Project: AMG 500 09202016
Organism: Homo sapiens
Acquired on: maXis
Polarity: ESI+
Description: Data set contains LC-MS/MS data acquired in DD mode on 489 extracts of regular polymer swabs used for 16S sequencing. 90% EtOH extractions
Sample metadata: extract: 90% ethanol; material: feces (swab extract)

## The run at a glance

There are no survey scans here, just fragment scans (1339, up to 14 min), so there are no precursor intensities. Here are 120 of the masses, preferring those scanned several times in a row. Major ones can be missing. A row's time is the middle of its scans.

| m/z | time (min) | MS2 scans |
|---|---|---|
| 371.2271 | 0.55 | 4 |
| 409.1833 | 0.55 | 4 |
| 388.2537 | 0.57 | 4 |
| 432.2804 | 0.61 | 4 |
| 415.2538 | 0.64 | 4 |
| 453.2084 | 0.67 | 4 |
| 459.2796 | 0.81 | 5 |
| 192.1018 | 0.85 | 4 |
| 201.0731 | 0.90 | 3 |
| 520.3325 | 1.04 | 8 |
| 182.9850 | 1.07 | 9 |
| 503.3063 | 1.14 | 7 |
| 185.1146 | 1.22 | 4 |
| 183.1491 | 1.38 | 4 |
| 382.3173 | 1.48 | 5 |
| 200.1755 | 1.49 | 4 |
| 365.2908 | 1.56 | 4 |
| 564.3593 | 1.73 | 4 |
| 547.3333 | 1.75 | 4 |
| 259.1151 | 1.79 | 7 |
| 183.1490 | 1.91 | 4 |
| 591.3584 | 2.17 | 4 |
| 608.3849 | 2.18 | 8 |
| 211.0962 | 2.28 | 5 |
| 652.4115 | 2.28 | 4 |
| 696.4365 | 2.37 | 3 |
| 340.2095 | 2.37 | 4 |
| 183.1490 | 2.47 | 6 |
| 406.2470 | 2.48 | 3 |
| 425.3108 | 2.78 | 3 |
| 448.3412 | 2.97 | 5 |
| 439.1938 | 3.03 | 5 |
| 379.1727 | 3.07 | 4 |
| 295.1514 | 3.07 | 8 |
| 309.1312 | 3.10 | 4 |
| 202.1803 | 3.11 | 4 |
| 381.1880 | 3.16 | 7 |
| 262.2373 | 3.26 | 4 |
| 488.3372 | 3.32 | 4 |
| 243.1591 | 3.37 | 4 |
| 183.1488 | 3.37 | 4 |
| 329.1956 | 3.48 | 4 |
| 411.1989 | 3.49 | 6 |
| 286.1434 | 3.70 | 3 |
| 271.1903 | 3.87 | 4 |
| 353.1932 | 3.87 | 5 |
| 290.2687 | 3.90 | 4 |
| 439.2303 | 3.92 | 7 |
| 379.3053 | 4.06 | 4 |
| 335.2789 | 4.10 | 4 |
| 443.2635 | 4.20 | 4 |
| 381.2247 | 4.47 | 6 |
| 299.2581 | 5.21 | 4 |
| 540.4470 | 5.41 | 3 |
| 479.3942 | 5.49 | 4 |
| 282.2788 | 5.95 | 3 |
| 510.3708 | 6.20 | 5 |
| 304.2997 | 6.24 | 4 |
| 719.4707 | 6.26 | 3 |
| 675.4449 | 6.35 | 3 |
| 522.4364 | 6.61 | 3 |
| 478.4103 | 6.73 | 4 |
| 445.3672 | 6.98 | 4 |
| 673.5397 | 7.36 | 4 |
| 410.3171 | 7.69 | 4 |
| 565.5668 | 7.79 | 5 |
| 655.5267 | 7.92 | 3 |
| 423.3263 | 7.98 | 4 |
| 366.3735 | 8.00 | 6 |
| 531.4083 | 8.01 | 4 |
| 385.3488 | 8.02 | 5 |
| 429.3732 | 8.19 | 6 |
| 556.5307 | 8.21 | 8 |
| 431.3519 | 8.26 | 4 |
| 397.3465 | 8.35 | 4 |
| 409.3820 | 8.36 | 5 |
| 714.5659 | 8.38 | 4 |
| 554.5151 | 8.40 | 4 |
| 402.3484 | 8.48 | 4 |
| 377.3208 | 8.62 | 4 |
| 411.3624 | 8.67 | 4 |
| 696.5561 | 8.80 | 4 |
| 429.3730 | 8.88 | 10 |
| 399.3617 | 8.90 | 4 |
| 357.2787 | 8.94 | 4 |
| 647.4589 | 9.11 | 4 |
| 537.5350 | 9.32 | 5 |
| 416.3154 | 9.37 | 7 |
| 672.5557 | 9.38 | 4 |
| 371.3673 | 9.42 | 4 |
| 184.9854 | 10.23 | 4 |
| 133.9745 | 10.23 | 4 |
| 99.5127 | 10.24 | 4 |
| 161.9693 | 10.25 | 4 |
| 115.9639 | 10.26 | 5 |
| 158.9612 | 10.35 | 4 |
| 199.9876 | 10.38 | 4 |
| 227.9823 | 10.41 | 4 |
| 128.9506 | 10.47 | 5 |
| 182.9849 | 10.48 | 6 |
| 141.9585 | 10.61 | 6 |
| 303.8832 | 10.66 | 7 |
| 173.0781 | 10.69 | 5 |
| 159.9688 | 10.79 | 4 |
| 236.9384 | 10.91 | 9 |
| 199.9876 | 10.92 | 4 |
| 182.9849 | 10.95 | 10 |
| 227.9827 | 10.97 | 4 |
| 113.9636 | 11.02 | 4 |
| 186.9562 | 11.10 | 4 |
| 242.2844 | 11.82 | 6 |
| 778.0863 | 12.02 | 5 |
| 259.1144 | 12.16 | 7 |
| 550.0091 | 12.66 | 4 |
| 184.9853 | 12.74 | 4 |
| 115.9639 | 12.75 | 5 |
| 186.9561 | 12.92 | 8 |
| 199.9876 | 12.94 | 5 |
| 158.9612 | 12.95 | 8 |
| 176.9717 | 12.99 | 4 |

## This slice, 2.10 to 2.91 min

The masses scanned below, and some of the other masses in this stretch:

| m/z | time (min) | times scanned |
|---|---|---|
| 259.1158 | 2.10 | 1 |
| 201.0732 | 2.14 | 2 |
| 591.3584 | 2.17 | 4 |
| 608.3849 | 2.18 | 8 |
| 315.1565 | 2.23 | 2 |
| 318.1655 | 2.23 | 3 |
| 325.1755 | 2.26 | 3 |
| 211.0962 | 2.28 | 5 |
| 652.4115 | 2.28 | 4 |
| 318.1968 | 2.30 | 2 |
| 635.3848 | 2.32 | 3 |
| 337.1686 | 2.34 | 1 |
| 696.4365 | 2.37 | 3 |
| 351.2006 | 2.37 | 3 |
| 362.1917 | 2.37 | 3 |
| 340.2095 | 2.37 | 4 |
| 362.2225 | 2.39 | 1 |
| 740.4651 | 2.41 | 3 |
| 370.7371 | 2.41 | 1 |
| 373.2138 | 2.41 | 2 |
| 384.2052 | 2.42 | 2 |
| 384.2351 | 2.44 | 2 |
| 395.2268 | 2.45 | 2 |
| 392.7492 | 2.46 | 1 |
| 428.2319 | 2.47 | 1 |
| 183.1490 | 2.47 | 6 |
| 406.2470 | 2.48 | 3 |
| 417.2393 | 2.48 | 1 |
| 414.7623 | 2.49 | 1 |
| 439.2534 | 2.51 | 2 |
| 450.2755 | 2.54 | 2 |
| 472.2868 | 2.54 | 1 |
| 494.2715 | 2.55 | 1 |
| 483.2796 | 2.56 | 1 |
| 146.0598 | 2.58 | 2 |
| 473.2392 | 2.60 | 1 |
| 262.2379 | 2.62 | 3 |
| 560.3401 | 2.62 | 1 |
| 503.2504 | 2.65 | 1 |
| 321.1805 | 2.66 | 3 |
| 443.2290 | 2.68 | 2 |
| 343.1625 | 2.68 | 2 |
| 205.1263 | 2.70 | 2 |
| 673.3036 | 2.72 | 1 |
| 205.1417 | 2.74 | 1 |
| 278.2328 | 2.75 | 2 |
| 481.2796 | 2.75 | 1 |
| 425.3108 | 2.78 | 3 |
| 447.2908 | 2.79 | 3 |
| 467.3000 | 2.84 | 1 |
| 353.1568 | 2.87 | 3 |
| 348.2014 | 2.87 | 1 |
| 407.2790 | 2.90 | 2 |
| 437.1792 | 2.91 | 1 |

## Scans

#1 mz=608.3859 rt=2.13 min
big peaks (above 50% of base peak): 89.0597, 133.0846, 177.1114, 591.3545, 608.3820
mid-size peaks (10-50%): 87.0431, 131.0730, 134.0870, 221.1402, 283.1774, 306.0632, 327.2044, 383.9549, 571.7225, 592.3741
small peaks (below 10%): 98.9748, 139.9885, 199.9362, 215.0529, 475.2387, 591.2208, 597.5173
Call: [M+NH4]+ of C26H54O14, probably HO-PEG13-OH, OCCOCCOCCOCCOCCOCCOCCOCCOCCOCCOCCOCCOCCO.

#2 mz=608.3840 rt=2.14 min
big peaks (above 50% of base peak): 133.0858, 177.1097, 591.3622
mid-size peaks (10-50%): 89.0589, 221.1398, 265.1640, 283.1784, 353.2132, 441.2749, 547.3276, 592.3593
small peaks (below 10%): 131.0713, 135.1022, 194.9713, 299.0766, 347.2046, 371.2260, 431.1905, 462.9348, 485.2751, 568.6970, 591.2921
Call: The ion is C26H58NO14+. A better scan would help confirm this.

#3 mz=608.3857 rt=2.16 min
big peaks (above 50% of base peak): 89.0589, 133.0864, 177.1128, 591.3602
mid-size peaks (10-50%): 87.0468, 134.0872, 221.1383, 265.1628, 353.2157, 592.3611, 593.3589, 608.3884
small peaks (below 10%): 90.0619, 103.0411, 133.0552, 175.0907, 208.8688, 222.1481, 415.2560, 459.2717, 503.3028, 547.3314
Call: [M+NH4]+ of C26H54O14, probably HO-PEG13-OH, OCCOCCOCCOCCOCCOCCOCCOCCOCCOCCOCCOCCOCCO.

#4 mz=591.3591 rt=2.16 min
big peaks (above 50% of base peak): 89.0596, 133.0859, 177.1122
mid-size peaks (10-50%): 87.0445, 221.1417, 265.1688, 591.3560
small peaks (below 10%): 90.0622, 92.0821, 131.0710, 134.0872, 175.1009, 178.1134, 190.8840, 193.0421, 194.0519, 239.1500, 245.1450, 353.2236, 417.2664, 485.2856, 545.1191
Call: Elutes with scan 1, and the two masses fit one molecule, C26H54O14, as [M+NH4]+ there and [M+H]+ here. [M+H]+ of C26H54O14, probably HO-PEG13-OH, OCCOCCOCCOCCOCCOCCOCCOCCOCCOCCOCCOCCOCCO. A better scan would help confirm this.
Structure candidates for C26H54O14 [M+H]+, most likely first: HO-PEG13-OH, OCCOCCOCCOCCOCCOCCOCCOCCOCCOCCOCCOCCOCCO: 78%; none of these: 22%
Peaks: 87.0445 C4H7O2+; 89.0596 C4H9O2+; 133.0859 C6H13O3+; 177.1122 C8H17O4+; 591.3560 C26H55O14+ precursor

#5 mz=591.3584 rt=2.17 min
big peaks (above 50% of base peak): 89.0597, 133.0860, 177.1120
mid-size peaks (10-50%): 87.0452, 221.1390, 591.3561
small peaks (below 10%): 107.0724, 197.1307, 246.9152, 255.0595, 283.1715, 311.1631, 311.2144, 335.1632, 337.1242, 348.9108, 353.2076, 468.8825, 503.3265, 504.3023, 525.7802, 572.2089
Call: Elutes with scan 1, and together they fit one molecule, C26H54O14, as [M+NH4]+ there and [M+H]+ here. [M+H]+ of C26H54O14, probably HO-PEG13-OH, OCCOCCOCCOCCOCCOCCOCCOCCOCCOCCOCCOCCOCCO. A better scan would help confirm this.
Structure candidates for C26H54O14 [M+H]+, most likely first: HO-PEG13-OH, OCCOCCOCCOCCOCCOCCOCCOCCOCCOCCOCCOCCOCCO: 78%; none of these: 22%
Peaks: 89.0597 C4H9O2+; 133.0860 C6H13O3+; 177.1120 C8H17O4+; 591.3561 C26H55O14+ precursor

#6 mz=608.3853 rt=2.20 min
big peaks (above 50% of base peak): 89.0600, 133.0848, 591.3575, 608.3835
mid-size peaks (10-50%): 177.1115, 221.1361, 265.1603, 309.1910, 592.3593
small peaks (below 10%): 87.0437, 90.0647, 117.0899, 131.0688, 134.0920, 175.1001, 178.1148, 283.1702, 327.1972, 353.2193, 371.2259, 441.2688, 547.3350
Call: [M+NH4]+ of C26H54O14, probably HO-PEG13-OH, OCCOCCOCCOCCOCCOCCOCCOCCOCCOCCOCCOCCOCCO. A better scan would help confirm this.
Structure candidates for C26H54O14 [M+NH4]+, most likely first: HO-PEG13-OH, OCCOCCOCCOCCOCCOCCOCCOCCOCCOCCOCCOCCOCCO: 84%; none of these: 16%
Peaks: 89.0600 C4H9O2+; 133.0848 C6H13O3+; 177.1115 C8H17O4+; 309.1910 C14H29O7+; 371.2259 C16H35O9+; 591.3575 C26H55O14+; 608.3835 C26H58NO14+ precursor

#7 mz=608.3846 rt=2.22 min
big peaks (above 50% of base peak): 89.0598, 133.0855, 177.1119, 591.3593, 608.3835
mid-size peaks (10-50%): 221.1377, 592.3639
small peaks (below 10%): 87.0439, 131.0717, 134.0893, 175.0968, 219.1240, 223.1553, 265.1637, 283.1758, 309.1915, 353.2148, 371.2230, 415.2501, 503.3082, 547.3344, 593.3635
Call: [M+NH4]+ of C26H54O14, probably HO-PEG13-OH, OCCOCCOCCOCCOCCOCCOCCOCCOCCOCCOCCOCCOCCO. Class: Organooxygen compounds.
Structure candidates for C26H54O14 [M+NH4]+, most likely first: HO-PEG13-OH, OCCOCCOCCOCCOCCOCCOCCOCCOCCOCCOCCOCCOCCO: 86%; none of these: 14%
Peaks: 87.0439 C4H7O2+; 89.0598 C4H9O2+; 133.0855 C6H13O3+; 175.0968 C8H15O4+; 177.1119 C8H17O4+; 221.1377 C10H21O5+; 265.1637 C12H25O6+; 591.3593 C26H55O14+; 608.3835 C26H58NO14+ precursor

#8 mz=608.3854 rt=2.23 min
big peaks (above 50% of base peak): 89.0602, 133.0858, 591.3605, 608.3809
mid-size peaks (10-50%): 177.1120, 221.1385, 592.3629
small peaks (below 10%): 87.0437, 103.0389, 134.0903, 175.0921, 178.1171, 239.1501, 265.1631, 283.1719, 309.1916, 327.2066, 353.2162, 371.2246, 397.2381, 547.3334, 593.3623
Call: The ion is C26H58NO14+. Class: Organooxygen compounds.
Peaks: 87.0437 C4H7O2+; 89.0602 C4H9O2+; 133.0858 C6H13O3+; 177.1120 C8H17O4+; 221.1385 C10H21O5+; 265.1631 C12H25O6+; 608.3809 C26H58NO14+ precursor

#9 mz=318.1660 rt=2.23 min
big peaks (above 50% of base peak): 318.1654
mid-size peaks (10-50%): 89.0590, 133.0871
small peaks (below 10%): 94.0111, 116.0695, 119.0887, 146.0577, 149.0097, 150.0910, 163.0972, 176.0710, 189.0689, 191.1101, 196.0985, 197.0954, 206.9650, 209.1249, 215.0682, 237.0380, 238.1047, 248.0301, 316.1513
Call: By mass alone: 163.0972 C8H11N4+, 150.0910 C9H12NO+, 89.0590 C4H9O2+. Commonly read as 89.0590 (polyethylene glycol unit), though other structures fit.

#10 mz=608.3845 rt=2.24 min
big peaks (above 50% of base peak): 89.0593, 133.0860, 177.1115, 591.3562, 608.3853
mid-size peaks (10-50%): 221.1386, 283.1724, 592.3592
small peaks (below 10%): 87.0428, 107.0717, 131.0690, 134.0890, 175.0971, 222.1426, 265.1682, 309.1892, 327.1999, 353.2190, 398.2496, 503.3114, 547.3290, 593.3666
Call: [M+NH4]+ of C26H54O14, probably HO-PEG13-OH, OCCOCCOCCOCCOCCOCCOCCOCCOCCOCCOCCOCCOCCO. Class: Organooxygen compounds.
Structure candidates for C26H54O14 [M+NH4]+, most likely first: HO-PEG13-OH, OCCOCCOCCOCCOCCOCCOCCOCCOCCOCCOCCOCCOCCO: 86%; none of these: 14%
Peaks: 89.0593 C4H9O2+; 131.0690 C6H11O3+; 133.0860 C6H13O3+; 175.0971 C8H15O4+; 177.1115 C8H17O4+; 221.1386 C10H21O5+; 309.1892 C14H29O7+; 327.1999 C14H31O8+; 591.3562 C26H55O14+; 608.3853 C26H58NO14+ precursor

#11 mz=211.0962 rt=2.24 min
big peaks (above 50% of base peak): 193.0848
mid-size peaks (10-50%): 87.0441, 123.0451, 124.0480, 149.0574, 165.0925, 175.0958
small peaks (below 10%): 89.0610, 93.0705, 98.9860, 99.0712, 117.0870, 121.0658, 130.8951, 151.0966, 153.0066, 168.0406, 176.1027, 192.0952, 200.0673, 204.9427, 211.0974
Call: The ion is C11H15O4+. A better scan would help confirm this.

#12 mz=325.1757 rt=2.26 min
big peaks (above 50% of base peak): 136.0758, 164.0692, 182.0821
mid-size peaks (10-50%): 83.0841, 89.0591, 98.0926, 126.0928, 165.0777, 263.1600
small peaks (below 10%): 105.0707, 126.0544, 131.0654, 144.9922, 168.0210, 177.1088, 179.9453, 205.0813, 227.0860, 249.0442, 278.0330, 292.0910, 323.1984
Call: Ion formula probably C16H25N2O5+.

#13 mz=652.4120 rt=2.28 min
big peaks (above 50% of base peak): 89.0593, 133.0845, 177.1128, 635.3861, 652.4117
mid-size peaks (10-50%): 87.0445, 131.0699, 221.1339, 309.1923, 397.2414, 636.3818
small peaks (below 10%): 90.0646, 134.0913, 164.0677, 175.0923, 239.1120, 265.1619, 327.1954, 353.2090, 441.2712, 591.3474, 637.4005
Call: The ion is C28H62NO15+.

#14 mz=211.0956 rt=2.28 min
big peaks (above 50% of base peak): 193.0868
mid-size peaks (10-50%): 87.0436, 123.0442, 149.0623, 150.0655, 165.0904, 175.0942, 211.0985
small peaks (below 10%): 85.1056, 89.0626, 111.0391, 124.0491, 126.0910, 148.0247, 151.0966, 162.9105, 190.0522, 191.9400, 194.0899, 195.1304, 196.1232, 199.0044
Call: The ion is C11H15O4+. A better scan would help confirm this.

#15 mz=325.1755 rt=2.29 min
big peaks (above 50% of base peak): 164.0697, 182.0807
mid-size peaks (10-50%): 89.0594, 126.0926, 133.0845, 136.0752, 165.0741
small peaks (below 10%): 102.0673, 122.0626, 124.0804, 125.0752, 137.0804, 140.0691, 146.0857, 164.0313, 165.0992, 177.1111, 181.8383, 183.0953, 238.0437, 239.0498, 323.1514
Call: Ion C16H25N2O5+, likely [M+H]+ of C16H24N2O5; structure open. A better scan would help confirm this.
Peaks: 89.0594 C4H9O2+; 136.0752 C8H10NO+; 164.0697 C9H10NO2+; 177.1111 C8H17O4+; 182.0807 C9H12NO3+

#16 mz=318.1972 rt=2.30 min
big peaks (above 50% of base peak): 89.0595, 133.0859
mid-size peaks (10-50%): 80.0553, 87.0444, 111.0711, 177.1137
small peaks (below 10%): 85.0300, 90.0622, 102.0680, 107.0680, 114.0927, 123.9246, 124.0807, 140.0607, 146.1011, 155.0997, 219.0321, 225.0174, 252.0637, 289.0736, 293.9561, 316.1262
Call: By mass alone: 89.0595 C4H9O2+, 87.0444 C4H7O2+. Commonly read as 89.0595 (polyethylene glycol unit), though other structures fit.

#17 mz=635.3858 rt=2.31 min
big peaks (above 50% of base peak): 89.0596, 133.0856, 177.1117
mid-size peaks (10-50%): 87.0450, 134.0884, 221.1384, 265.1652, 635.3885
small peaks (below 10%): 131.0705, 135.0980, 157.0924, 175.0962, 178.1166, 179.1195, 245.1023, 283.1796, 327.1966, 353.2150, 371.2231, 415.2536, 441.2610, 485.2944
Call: [M+H]+ of C28H58O15, probably HO-PEG14-OH, OCCOCCOCCOCCOCCOCCOCCOCCOCCOCCOCCOCCOCCOCCO. Class: Organooxygen compounds.
Structure candidates for C28H58O15 [M+H]+, most likely first: HO-PEG14-OH, OCCOCCOCCOCCOCCOCCOCCOCCOCCOCCOCCOCCOCCOCCO: 79%; none of these: 21%
Peaks: 89.0596 C4H9O2+; 131.0705 C6H11O3+; 133.0856 C6H13O3+; 175.0962 C8H15O4+; 177.1117 C8H17O4+; 221.1384 C10H21O5+; 353.2150 C16H33O8+; 635.3885 C28H59O15+ precursor

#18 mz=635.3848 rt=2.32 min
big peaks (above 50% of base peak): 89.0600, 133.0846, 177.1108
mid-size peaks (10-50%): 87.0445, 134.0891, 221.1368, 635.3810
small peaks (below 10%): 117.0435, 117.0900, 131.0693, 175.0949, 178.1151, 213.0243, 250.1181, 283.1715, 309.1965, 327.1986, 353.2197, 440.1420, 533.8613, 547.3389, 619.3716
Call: [M+H]+ of C28H58O15; best candidate, uncertain: HO-PEG14-OH, OCCOCCOCCOCCOCCOCCOCCOCCOCCOCCOCCOCCOCCOCCO. Class: Organooxygen compounds. A better scan would help confirm this.
Structure candidates for C28H58O15 [M+H]+, most likely first: HO-PEG14-OH, OCCOCCOCCOCCOCCOCCOCCOCCOCCOCCOCCOCCOCCOCCO: 63%; none of these: 37%
Peaks: 87.0445 C4H7O2+; 89.0600 C4H9O2+; 117.0900 C6H13O2+; 131.0693 C6H11O3+; 177.1108 C8H17O4+; 213.0243 C5H9O9+; 635.3810 C28H59O15+ precursor

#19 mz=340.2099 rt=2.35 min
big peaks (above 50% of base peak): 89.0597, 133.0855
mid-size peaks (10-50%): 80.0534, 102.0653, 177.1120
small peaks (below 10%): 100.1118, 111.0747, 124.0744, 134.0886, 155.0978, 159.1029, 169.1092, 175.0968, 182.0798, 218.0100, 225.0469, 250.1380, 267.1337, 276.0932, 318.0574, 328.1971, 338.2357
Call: By mass alone: 133.0855 C6H13O3+, 89.0597 C4H9O2+. Commonly read as 133.0855 (polyethylene glycol unit), 89.0597 (polyethylene glycol unit), though other structures fit.

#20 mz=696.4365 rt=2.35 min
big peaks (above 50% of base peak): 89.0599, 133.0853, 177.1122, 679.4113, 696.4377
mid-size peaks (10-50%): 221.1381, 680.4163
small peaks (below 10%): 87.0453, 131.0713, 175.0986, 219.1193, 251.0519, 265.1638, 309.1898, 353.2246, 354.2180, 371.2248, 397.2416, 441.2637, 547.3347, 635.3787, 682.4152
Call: [M+NH4]+ of C30H62O16, probably HO-PEG15-OH, OCCOCCOCCOCCOCCOCCOCCOCCOCCOCCOCCOCCOCCOCCOCCO. Class: Organooxygen compounds.
Structure candidates for C30H62O16 [M+NH4]+, most likely first: HO-PEG15-OH, OCCOCCOCCOCCOCCOCCOCCOCCOCCOCCOCCOCCOCCOCCOCCO: 74%; none of these: 26%
Peaks: 89.0599 C4H9O2+; 133.0853 C6H13O3+; 175.0986 C11H13NO+•; 177.1122 C8H17O4+; 221.1381 C10H21O5+; 265.1638 C12H25O6+; 309.1898 C14H29O7+; 353.2246 C27H29+; 679.4113 C30H63O16+; 696.4377 C30H66NO16+ precursor

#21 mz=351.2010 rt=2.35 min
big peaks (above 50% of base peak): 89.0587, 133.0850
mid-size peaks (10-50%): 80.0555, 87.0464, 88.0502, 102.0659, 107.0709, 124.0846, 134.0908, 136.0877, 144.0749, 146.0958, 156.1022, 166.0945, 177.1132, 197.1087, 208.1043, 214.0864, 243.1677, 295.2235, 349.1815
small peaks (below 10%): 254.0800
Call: Ion formula probably C16H31O8+. A better scan would help confirm this.

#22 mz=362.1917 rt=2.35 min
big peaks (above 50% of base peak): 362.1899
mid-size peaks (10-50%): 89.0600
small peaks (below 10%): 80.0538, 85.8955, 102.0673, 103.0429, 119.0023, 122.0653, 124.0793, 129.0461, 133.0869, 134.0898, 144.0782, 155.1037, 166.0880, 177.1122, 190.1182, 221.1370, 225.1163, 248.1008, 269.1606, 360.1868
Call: By mass alone: 89.0600 C4H9O2+. Commonly read as 89.0600 (polyethylene glycol unit), though other structures fit.

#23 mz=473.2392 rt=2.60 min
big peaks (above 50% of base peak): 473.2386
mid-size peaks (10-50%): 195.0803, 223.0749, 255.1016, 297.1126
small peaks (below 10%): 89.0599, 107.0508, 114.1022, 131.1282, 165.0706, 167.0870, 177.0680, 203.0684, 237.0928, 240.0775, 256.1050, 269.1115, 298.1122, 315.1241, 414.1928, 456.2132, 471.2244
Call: By mass alone: 114.1022 C5H12N3+, 89.0599 C4H9O2+.

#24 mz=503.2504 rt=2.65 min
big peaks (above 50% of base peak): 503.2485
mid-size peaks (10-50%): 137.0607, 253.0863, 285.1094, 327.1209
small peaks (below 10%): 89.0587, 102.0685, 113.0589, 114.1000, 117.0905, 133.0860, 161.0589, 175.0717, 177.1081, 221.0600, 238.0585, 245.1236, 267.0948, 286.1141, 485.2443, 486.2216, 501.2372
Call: By mass alone: 133.0860 C6H13O3+, 117.0905 C6H13O2+. Commonly read as 133.0860 (polyethylene glycol unit), though other structures fit.

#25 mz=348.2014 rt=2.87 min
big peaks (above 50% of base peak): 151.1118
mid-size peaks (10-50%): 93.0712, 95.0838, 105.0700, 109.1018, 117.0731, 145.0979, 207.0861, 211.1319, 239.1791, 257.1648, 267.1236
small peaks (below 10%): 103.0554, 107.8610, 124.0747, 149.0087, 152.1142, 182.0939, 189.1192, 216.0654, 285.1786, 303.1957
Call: The ion is C16H30NO7+.
Peaks: 105.0700 C8H9+; 109.1018 C8H13+; 151.1118 C10H15O+; 207.0861 C8H15O6+; 211.1319 C12H19O3+

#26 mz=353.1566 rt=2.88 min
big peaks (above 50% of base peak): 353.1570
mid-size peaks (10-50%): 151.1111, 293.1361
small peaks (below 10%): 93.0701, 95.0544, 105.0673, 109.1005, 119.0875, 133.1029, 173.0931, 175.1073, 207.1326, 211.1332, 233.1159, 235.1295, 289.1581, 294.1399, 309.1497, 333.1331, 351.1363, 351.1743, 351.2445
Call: Ion C16H26NaO7+, likely [M+Na]+ of C16H26O7; structure open.
Peaks: 93.0701 C7H9+; 109.1005 C8H13+; 151.1111 C10H15O+; 173.0931 C10H14NaO+; 211.1332 C12H19O3+; 233.1159 C14H17O3+; 235.1295 C12H20NaO3+; 293.1361 C14H22NaO5+; 353.1570 C16H26NaO7+ precursor

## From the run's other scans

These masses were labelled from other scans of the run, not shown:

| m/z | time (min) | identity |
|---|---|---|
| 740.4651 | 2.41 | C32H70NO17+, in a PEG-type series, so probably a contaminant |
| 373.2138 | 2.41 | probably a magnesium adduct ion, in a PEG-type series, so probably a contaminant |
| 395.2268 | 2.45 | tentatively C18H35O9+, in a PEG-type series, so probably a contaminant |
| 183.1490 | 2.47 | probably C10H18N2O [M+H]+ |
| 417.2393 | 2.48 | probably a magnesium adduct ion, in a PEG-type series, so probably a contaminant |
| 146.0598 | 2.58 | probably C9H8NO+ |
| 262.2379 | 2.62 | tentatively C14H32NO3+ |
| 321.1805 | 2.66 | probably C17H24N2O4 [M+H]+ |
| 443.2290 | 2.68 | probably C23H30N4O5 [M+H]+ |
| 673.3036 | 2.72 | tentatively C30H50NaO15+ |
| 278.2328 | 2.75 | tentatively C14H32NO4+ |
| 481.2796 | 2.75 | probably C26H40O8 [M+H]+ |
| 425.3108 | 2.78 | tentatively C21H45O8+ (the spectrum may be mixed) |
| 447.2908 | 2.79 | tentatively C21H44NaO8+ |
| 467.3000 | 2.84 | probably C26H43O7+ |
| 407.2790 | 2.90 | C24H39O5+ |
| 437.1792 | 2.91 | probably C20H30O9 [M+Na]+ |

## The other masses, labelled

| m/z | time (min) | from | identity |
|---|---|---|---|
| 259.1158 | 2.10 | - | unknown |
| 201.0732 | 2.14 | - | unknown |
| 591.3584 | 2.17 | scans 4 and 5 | likely HO-PEG13-OH, C26H54O14 [M+H]+, usually a lab contaminant |
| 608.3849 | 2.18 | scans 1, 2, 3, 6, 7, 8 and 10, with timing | probably [M+NH4]+ of the molecule that gives 591.3584 (likely HO-PEG13-OH), usually a lab contaminant |
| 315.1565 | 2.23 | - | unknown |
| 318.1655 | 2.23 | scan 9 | unknown |
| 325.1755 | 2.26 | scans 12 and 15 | probably C16H24N2O5 [M+H]+ |
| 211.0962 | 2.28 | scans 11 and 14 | probably C11H15O4+ |
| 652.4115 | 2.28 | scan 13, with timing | probably [M+NH4]+ of the molecule that gives 635.3848 (likely HO-PEG14-OH), usually a lab contaminant |
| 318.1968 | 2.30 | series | likely an ethoxylated polymer, in a series 44.026 Da apart in neutral mass |
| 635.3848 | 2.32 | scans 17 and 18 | likely HO-PEG14-OH, C28H58O15 [M+H]+, usually a lab contaminant |
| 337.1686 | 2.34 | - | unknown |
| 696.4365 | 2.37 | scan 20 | likely HO-PEG15-OH, C30H62O16 [M+NH4]+, usually a lab contaminant |
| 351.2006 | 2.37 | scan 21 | tentatively C16H31O8+, in a PEG-type series, so probably a contaminant |
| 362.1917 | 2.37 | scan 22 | unknown |
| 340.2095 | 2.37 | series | likely an ethoxylated polymer, in a series 44.026 Da apart in neutral mass |
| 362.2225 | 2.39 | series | likely an ethoxylated polymer, in a series 44.026 Da apart in neutral mass |
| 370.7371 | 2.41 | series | likely an ethoxylated polymer, in a series 44.026 Da apart in neutral mass |
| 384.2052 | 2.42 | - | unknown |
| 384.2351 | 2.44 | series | likely an ethoxylated polymer, in a series 44.026 Da apart in neutral mass |
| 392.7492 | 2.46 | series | likely an ethoxylated polymer, in a series 44.026 Da apart in neutral mass |
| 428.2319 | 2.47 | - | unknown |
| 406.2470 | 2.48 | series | likely an ethoxylated polymer, in a series 44.026 Da apart in neutral mass |
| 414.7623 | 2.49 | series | likely an ethoxylated polymer, in a series 44.026 Da apart in neutral mass |
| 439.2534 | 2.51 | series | likely an ethoxylated polymer, in a series 44.026 Da apart in neutral mass |
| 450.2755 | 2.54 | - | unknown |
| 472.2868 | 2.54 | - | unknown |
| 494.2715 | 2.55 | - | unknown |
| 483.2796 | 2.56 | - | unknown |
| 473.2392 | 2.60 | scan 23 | unknown |
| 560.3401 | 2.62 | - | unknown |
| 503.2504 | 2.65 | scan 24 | unknown |
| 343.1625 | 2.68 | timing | probably [M+Na]+ of the molecule that gives 321.1805 (C17H24N2O4) |
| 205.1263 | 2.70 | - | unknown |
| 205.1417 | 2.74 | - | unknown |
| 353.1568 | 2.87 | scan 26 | probably C16H26O7 [M+Na]+ |
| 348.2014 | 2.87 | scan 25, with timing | probably [M+NH4]+ of the molecule that gives 353.1568 (C16H26O7) |

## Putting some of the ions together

- At 2.17 min, 2 masses probably come from one molecule, likely HO-PEG13-OH (C26H54O14), usually a lab contaminant: 591.3584 [M+H]+ and 608.3849 [M+NH4]+.
- At 2.32 min, 2 masses probably come from one molecule, likely HO-PEG14-OH (C28H58O15), usually a lab contaminant: 635.3848 [M+H]+ and 652.4115 [M+NH4]+.
- At 2.66 min, 2 masses probably come from one molecule, C17H24N2O4: 321.1805 [M+H]+ and 343.1625 [M+Na]+.
- At 2.87 min, 2 masses probably come from one molecule, C16H26O7: 353.1568 [M+Na]+ and 348.2014 [M+NH4]+.